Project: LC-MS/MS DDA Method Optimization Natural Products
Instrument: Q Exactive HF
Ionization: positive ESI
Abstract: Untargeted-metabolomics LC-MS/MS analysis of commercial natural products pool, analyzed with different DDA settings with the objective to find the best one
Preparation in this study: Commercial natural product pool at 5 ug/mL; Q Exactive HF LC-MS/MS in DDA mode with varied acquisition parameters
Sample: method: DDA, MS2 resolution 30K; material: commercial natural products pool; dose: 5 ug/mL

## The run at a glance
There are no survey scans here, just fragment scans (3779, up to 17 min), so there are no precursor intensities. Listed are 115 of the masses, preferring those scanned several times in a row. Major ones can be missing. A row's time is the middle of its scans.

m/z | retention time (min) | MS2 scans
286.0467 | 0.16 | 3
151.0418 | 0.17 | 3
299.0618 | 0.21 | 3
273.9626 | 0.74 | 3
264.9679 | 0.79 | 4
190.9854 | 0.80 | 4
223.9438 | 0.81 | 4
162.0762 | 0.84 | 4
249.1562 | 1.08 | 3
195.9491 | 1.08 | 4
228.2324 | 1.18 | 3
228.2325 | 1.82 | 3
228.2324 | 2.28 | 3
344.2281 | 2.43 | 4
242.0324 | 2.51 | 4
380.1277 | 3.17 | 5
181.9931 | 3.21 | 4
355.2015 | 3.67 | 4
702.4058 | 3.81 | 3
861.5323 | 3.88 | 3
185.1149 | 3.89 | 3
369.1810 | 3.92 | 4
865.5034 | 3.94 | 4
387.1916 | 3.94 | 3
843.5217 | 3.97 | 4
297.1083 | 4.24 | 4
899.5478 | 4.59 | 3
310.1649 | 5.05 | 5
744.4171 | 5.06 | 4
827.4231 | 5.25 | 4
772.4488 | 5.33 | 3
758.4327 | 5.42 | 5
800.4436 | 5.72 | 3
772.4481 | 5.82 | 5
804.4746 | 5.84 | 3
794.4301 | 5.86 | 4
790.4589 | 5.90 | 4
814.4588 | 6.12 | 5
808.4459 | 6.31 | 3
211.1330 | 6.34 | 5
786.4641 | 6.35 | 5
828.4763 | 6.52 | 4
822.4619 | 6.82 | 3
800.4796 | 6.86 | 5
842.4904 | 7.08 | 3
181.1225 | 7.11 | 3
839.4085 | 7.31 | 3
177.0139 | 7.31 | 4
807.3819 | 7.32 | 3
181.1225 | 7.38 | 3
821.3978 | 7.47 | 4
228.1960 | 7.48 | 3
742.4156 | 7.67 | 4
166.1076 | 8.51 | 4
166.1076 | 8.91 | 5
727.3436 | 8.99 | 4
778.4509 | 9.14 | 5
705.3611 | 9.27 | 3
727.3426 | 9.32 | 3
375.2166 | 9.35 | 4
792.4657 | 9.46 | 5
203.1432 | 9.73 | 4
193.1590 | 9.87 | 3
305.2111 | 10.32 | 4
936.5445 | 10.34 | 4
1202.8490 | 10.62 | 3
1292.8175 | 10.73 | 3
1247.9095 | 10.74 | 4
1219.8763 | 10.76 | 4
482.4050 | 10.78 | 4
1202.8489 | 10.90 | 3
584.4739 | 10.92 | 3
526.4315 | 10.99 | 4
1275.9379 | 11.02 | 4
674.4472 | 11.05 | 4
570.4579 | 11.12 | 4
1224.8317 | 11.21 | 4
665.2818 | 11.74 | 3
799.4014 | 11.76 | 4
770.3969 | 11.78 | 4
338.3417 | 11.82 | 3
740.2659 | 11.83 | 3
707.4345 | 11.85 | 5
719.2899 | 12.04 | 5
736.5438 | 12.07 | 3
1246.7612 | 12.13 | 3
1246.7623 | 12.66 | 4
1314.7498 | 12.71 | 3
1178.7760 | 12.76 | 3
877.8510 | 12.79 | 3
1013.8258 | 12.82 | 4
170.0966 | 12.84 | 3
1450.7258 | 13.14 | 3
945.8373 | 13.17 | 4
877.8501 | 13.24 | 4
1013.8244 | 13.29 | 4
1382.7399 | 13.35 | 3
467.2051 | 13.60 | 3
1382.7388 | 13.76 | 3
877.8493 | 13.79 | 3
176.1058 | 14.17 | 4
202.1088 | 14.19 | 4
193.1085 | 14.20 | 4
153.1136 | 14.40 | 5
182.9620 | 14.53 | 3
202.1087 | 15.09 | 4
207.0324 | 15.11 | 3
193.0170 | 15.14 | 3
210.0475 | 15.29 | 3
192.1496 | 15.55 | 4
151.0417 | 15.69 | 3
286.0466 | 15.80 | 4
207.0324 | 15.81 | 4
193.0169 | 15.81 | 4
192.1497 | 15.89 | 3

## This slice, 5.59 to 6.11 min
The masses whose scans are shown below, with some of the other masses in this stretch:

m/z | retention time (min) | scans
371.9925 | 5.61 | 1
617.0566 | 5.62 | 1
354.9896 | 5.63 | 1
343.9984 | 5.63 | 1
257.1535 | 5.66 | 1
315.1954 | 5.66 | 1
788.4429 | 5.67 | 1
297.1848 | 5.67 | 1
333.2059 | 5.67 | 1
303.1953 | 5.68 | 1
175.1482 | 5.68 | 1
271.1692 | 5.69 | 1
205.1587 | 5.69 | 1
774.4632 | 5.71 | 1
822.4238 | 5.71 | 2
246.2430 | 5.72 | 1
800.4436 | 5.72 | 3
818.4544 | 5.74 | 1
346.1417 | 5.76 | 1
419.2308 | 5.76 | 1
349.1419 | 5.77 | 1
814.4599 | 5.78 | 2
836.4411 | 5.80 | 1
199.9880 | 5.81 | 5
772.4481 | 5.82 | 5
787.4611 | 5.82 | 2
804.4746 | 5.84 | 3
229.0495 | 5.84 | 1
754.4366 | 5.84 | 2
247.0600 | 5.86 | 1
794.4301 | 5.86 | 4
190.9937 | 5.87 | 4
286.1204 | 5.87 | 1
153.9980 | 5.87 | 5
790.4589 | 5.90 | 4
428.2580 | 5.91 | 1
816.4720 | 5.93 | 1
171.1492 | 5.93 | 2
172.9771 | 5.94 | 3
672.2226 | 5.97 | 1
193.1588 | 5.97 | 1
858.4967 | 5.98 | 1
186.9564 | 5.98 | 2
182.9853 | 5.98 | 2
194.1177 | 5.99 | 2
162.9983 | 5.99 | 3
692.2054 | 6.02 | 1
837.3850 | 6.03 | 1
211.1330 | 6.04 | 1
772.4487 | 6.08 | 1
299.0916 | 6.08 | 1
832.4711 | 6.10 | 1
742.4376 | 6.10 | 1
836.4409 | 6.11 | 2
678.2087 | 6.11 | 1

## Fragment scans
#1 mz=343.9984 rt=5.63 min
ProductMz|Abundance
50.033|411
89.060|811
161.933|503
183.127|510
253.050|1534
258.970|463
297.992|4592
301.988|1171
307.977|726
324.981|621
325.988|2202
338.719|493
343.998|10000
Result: Likely inorganic or metal-containing ion. Confidence 0.80.

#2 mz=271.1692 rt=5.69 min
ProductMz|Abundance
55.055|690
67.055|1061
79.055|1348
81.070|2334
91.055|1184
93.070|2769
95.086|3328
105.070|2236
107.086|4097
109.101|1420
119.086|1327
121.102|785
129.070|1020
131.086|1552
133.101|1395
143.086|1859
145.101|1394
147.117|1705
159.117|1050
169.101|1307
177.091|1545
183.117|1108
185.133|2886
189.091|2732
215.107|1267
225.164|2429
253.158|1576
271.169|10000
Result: The ion is C18H23O2+. Confidence 1.00.

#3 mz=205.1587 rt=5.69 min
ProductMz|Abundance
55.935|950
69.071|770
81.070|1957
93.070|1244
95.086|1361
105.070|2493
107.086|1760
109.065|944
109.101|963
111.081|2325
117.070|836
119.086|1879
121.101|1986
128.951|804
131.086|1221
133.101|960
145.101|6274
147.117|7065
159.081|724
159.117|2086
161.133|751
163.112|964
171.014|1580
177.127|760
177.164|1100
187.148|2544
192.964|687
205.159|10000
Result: The ion is C14H21O+. Confidence 1.00.

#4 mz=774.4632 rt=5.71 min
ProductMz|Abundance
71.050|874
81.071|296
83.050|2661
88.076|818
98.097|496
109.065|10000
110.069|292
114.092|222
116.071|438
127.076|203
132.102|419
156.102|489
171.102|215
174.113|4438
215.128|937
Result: The ion is C39H68NO14+. Confidence 0.97.

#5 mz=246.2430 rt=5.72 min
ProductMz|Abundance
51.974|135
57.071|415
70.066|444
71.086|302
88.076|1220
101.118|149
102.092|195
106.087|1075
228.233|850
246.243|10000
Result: The ion is C14H32NO2+. Confidence 1.00.

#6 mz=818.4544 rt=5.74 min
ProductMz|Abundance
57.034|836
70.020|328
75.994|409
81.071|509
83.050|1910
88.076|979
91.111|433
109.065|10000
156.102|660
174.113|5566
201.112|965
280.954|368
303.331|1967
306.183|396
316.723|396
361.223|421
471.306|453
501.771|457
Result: Likely formula C40H67NO16 ([M+H]+, ion C40H68NO16+). Confidence 0.96.

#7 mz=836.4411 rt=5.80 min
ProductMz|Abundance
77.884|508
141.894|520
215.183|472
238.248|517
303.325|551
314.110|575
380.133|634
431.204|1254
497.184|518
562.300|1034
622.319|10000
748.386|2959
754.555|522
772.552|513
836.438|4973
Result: Tentatively Leucomycin V, 3-acetate 4B-butanoate, CCCC(=O)OC1C(C)OC(OC2C(C)OC(OC3C(CC=O)CC(C)C(O)C=CC=CCC(C)OC(=O)CC(OC(C)=O)C3OC)C(O)C2N(C)C)CC1(C)O or a related isomer (C41H67NO15, [M+Na]+). Confidence 0.52.
Ranked candidates for C41H67NO15 [M+Na]+:
  Leucomycin V, 3-acetate 4B-butanoate, CCCC(=O)OC1C(C)OC(OC2C(C)OC(OC3C(CC=O)CC(C)C(O)C=CC=CCC(C)OC(=O)CC(OC(C)=O)C3OC)C(O)C2N(C)C)CC1(C)O: 0.11
  CCCC(=O)OC1(C)CC(OC2C(C)OC(OC3C(CC=O)CC(C)C(O)C=CC=CCC(C)OC(=O)CC(OC(C)=O)C3OC)C(O)C2N(C)C)OC(C)C1O: 0.07
  COC1C(OC(C)=O)CC(=O)OC(C)CC=CC=CC(O)C(C)CC(CC=O)C1OC1OC(C)C(OC2CC(C)(O)C(OC(=O)C(C)C)C(C)O2)C(N(C)C)C1O (in silico): 0.03
  not listed: 0.79

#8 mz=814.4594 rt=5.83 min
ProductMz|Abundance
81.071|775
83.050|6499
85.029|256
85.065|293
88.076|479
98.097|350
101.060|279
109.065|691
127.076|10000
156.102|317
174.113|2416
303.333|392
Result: Elutes with scan 7, and together they fit one molecule, C41H67NO15, as [M+Na]+ there and [M+H]+ here. From this scan alone: Level 2: midecamycin | C41H67NO15 | [M+H]+ | O(C1OC(C)C(OC2CC(C)(O)C(OC(=O)CC)C(C)O2)C(N(C)C)C1O)C1C(CC=O)CC(C)C(O)C=CC=CCC(C)OC(=O)CC(OC(=O)CC)C1OC Stereochemistry is not determined.

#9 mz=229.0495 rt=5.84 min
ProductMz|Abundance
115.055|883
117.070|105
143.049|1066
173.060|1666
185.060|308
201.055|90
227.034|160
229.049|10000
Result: The ion is C13H9O4+. Confidence 1.00.

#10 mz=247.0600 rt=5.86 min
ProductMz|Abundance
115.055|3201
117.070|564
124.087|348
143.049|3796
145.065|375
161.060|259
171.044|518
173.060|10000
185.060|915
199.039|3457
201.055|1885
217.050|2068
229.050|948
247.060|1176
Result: Likely formula C13H10O5 ([M+H]+, ion C13H11O5+). Confidence 0.93.
Ranked candidates for C13H10O5 [M+H]+:
  O=C1OCC2C(=O)c3cc4c(cc3CC12)OCO4: 0.41
  O=C1OCC2C3OC(c4cc5c(cc43)OCO5)C12: 0.14
  O=C1OCCC12Cc1cc3c(cc1C2=O)OCO3: 0.03
  not listed: 0.42

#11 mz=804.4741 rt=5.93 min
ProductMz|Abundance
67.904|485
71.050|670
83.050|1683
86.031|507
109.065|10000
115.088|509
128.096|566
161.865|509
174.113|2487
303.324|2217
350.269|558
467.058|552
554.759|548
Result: Likely formula C40H69NO15 ([M+H]+, ion C40H70NO15+). Confidence 0.84.

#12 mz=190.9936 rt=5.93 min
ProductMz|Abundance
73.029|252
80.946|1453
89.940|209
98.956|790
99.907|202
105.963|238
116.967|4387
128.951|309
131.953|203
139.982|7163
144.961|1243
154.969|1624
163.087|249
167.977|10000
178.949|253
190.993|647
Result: Likely inorganic or metal-containing ion. Confidence 0.80.

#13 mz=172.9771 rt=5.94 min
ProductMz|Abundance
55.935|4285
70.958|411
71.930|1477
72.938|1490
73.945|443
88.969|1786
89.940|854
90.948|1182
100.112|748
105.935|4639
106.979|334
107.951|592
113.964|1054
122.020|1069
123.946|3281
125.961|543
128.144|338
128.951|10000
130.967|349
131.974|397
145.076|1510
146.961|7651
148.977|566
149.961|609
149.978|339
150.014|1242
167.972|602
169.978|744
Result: Likely inorganic or metal-containing ion. Confidence 0.80.

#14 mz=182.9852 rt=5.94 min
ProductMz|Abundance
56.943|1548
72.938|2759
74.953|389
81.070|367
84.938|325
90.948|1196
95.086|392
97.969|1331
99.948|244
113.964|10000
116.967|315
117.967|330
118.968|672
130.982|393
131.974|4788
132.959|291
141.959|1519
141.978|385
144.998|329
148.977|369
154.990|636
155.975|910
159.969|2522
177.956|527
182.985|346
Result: Likely inorganic or metal-containing ion. Confidence 0.80.

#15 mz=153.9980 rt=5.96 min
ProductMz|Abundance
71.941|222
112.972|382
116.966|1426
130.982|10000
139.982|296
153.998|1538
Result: Likely inorganic or metal-containing ion. Confidence 0.80.

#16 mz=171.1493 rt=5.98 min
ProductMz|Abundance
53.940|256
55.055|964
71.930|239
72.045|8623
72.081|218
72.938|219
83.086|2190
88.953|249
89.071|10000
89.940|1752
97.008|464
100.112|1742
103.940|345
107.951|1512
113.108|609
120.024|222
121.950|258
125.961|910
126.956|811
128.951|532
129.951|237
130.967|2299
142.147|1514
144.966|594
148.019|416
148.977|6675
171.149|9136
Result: [M+H]+ of C9H18N2O; best candidate, uncertain: 3-Cyclohexyl-1,1-dimethylurea, CN(C)C(=O)NC1CCCCC1. Confidence 0.58.
Ranked candidates for C9H18N2O [M+H]+:
  3-Cyclohexyl-1,1-dimethylurea, CN(C)C(=O)NC1CCCCC1: 0.58
  not listed: 0.42

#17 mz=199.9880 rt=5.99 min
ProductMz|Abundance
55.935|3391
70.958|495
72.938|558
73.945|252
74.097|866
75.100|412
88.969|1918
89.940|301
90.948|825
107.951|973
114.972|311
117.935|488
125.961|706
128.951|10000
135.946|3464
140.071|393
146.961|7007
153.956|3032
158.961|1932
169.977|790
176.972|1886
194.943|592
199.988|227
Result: Likely inorganic or metal-containing ion. Confidence 0.80.

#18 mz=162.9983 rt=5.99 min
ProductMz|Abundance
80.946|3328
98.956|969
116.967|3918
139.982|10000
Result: Likely inorganic or metal-containing ion. Confidence 0.80.

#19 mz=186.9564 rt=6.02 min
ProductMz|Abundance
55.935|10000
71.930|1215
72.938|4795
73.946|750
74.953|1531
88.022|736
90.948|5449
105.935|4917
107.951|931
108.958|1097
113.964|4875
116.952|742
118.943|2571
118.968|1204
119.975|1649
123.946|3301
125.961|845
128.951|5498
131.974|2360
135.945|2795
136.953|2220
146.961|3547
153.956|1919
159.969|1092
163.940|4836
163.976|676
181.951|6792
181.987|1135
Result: Likely inorganic or metal-containing ion. Confidence 0.80.

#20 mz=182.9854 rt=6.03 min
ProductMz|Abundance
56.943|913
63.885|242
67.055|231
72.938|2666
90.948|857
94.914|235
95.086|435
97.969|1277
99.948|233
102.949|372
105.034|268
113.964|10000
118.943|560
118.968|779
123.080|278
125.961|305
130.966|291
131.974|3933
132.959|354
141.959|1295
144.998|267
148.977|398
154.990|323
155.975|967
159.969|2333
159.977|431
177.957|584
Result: Likely inorganic or metal-containing ion. Confidence 0.80.

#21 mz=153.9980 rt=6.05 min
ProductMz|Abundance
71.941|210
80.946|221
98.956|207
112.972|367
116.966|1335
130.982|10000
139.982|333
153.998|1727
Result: Likely inorganic or metal-containing ion. Confidence 0.80.

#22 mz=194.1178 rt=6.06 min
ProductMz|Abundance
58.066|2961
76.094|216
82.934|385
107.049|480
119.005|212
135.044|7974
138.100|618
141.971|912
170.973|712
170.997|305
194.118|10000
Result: Losses from the precursor: C3H9N to 135.044. [M]+ of C11H16NO2; best candidate, uncertain: (4-carboxyphenyl)methyl-trimethylazanium, C[N+](C)(C)Cc1ccc(C(=O)O)cc1. Confidence 0.56.
Ranked candidates for C11H16NO2 [M]+:
  (4-carboxyphenyl)methyl-trimethylazanium, C[N+](C)(C)Cc1ccc(C(=O)O)cc1: 0.56
  (3-carboxyphenyl)methyl-trimethylazanium, C[N+](C)(C)Cc1cccc(C(=O)O)c1: 0.06
  not listed: 0.38

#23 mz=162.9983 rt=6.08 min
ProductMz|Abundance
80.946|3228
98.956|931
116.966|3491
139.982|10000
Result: Likely inorganic or metal-containing ion. Confidence 0.80.

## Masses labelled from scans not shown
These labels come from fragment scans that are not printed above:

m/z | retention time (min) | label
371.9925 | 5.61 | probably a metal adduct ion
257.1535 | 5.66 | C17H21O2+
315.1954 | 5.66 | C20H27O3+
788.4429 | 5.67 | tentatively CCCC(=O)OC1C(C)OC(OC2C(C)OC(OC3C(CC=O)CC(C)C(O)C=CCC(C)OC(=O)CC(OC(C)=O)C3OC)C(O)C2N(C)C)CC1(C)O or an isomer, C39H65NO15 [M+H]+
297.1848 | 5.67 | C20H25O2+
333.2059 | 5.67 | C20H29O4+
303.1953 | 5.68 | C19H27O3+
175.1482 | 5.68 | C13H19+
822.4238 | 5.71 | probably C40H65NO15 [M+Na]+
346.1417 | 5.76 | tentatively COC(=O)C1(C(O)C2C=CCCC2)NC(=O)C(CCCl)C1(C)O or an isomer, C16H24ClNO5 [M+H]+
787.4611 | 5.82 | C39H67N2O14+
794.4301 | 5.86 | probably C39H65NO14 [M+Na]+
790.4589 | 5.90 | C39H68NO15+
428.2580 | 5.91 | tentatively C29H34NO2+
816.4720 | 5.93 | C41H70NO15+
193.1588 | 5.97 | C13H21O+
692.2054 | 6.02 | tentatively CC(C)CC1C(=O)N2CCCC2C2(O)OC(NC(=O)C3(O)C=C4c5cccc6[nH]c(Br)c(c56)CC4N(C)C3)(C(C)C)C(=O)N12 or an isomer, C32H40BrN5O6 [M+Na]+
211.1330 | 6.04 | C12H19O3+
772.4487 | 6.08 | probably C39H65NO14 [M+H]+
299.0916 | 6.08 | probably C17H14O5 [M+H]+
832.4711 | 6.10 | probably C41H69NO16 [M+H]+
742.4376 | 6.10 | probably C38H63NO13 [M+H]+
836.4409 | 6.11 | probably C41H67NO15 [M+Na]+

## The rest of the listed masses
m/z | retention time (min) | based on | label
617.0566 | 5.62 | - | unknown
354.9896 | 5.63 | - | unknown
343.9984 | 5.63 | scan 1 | probably an inorganic or metal-containing ion
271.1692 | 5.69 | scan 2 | C18H23O2+
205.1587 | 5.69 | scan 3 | C14H21O+
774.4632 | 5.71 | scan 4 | C39H68NO14+
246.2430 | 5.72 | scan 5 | C14H32NO2+
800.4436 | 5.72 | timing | probably [M+H]+ of the molecule that gives 822.4238 (C40H65NO15)
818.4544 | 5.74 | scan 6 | probably C40H67NO16 [M+H]+
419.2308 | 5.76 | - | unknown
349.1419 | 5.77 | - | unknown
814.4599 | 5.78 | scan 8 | putatively midecamycin, C41H67NO15 [M+H]+
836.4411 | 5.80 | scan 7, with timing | tentatively Leucomycin V, 3-acetate 4B-butanoate or an isomer, C41H67NO15 [M+Na]+, though it may just be [M+Na]+ of the molecule that gives 814.4599 (putatively midecamycin)
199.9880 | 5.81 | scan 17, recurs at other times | probably an inorganic or metal-containing ion (perhaps background, or a peak's tail)
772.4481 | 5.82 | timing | probably [M+H]+ of the molecule that gives 794.4301 (C39H65NO14)
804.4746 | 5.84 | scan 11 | probably C40H69NO15 [M+H]+
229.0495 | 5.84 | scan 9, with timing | probably [M+H-H2O]+ of the molecule that gives 247.0600 (C13H10O5)
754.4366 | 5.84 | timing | probably [M+H-H2O]+ of the molecule that gives 794.4301 (C39H65NO14)
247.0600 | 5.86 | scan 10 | probably C13H10O5 [M+H]+
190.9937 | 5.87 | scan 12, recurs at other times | probably an inorganic or metal-containing ion (perhaps background, or a peak's tail)
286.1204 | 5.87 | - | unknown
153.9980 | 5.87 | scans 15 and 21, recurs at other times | probably an inorganic or metal-containing ion (perhaps background, or a peak's tail)
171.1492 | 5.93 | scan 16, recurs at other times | tentatively 3-Cyclohexyl-1,1-dimethylurea, C9H18N2O [M+H]+ (perhaps background, or a peak's tail)
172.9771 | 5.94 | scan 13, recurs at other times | probably an inorganic or metal-containing ion (perhaps background, or a peak's tail)
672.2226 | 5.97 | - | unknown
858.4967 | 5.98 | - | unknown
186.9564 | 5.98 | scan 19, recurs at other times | probably an inorganic or metal-containing ion (perhaps background, or a peak's tail)
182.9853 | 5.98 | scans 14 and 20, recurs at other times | probably an inorganic or metal-containing ion (perhaps background, or a peak's tail)
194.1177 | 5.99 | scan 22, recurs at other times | tentatively (4-carboxyphenyl)methyl-trimethylazanium, C11H16NO2 [M]+, usually a lab contaminant (perhaps background, or a peak's tail)
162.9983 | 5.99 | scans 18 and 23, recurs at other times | probably an inorganic or metal-containing ion (perhaps background, or a peak's tail)
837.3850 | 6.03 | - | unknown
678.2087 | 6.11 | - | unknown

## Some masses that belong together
- At 5.71 min, 2 masses probably come from one molecule, C40H65NO15: 822.4238 [M+Na]+ and 800.4436 [M+H]+.
- At 5.86 min, 2 masses probably come from one molecule, C13H10O5: 247.0600 [M+H]+ and 229.0495 [M+H-H2O]+.
- At 5.86 min, 3 masses probably come from one molecule, C39H65NO14: 794.4301 [M+Na]+, 772.4481 [M+H]+ and 754.4366 [M+H-H2O]+.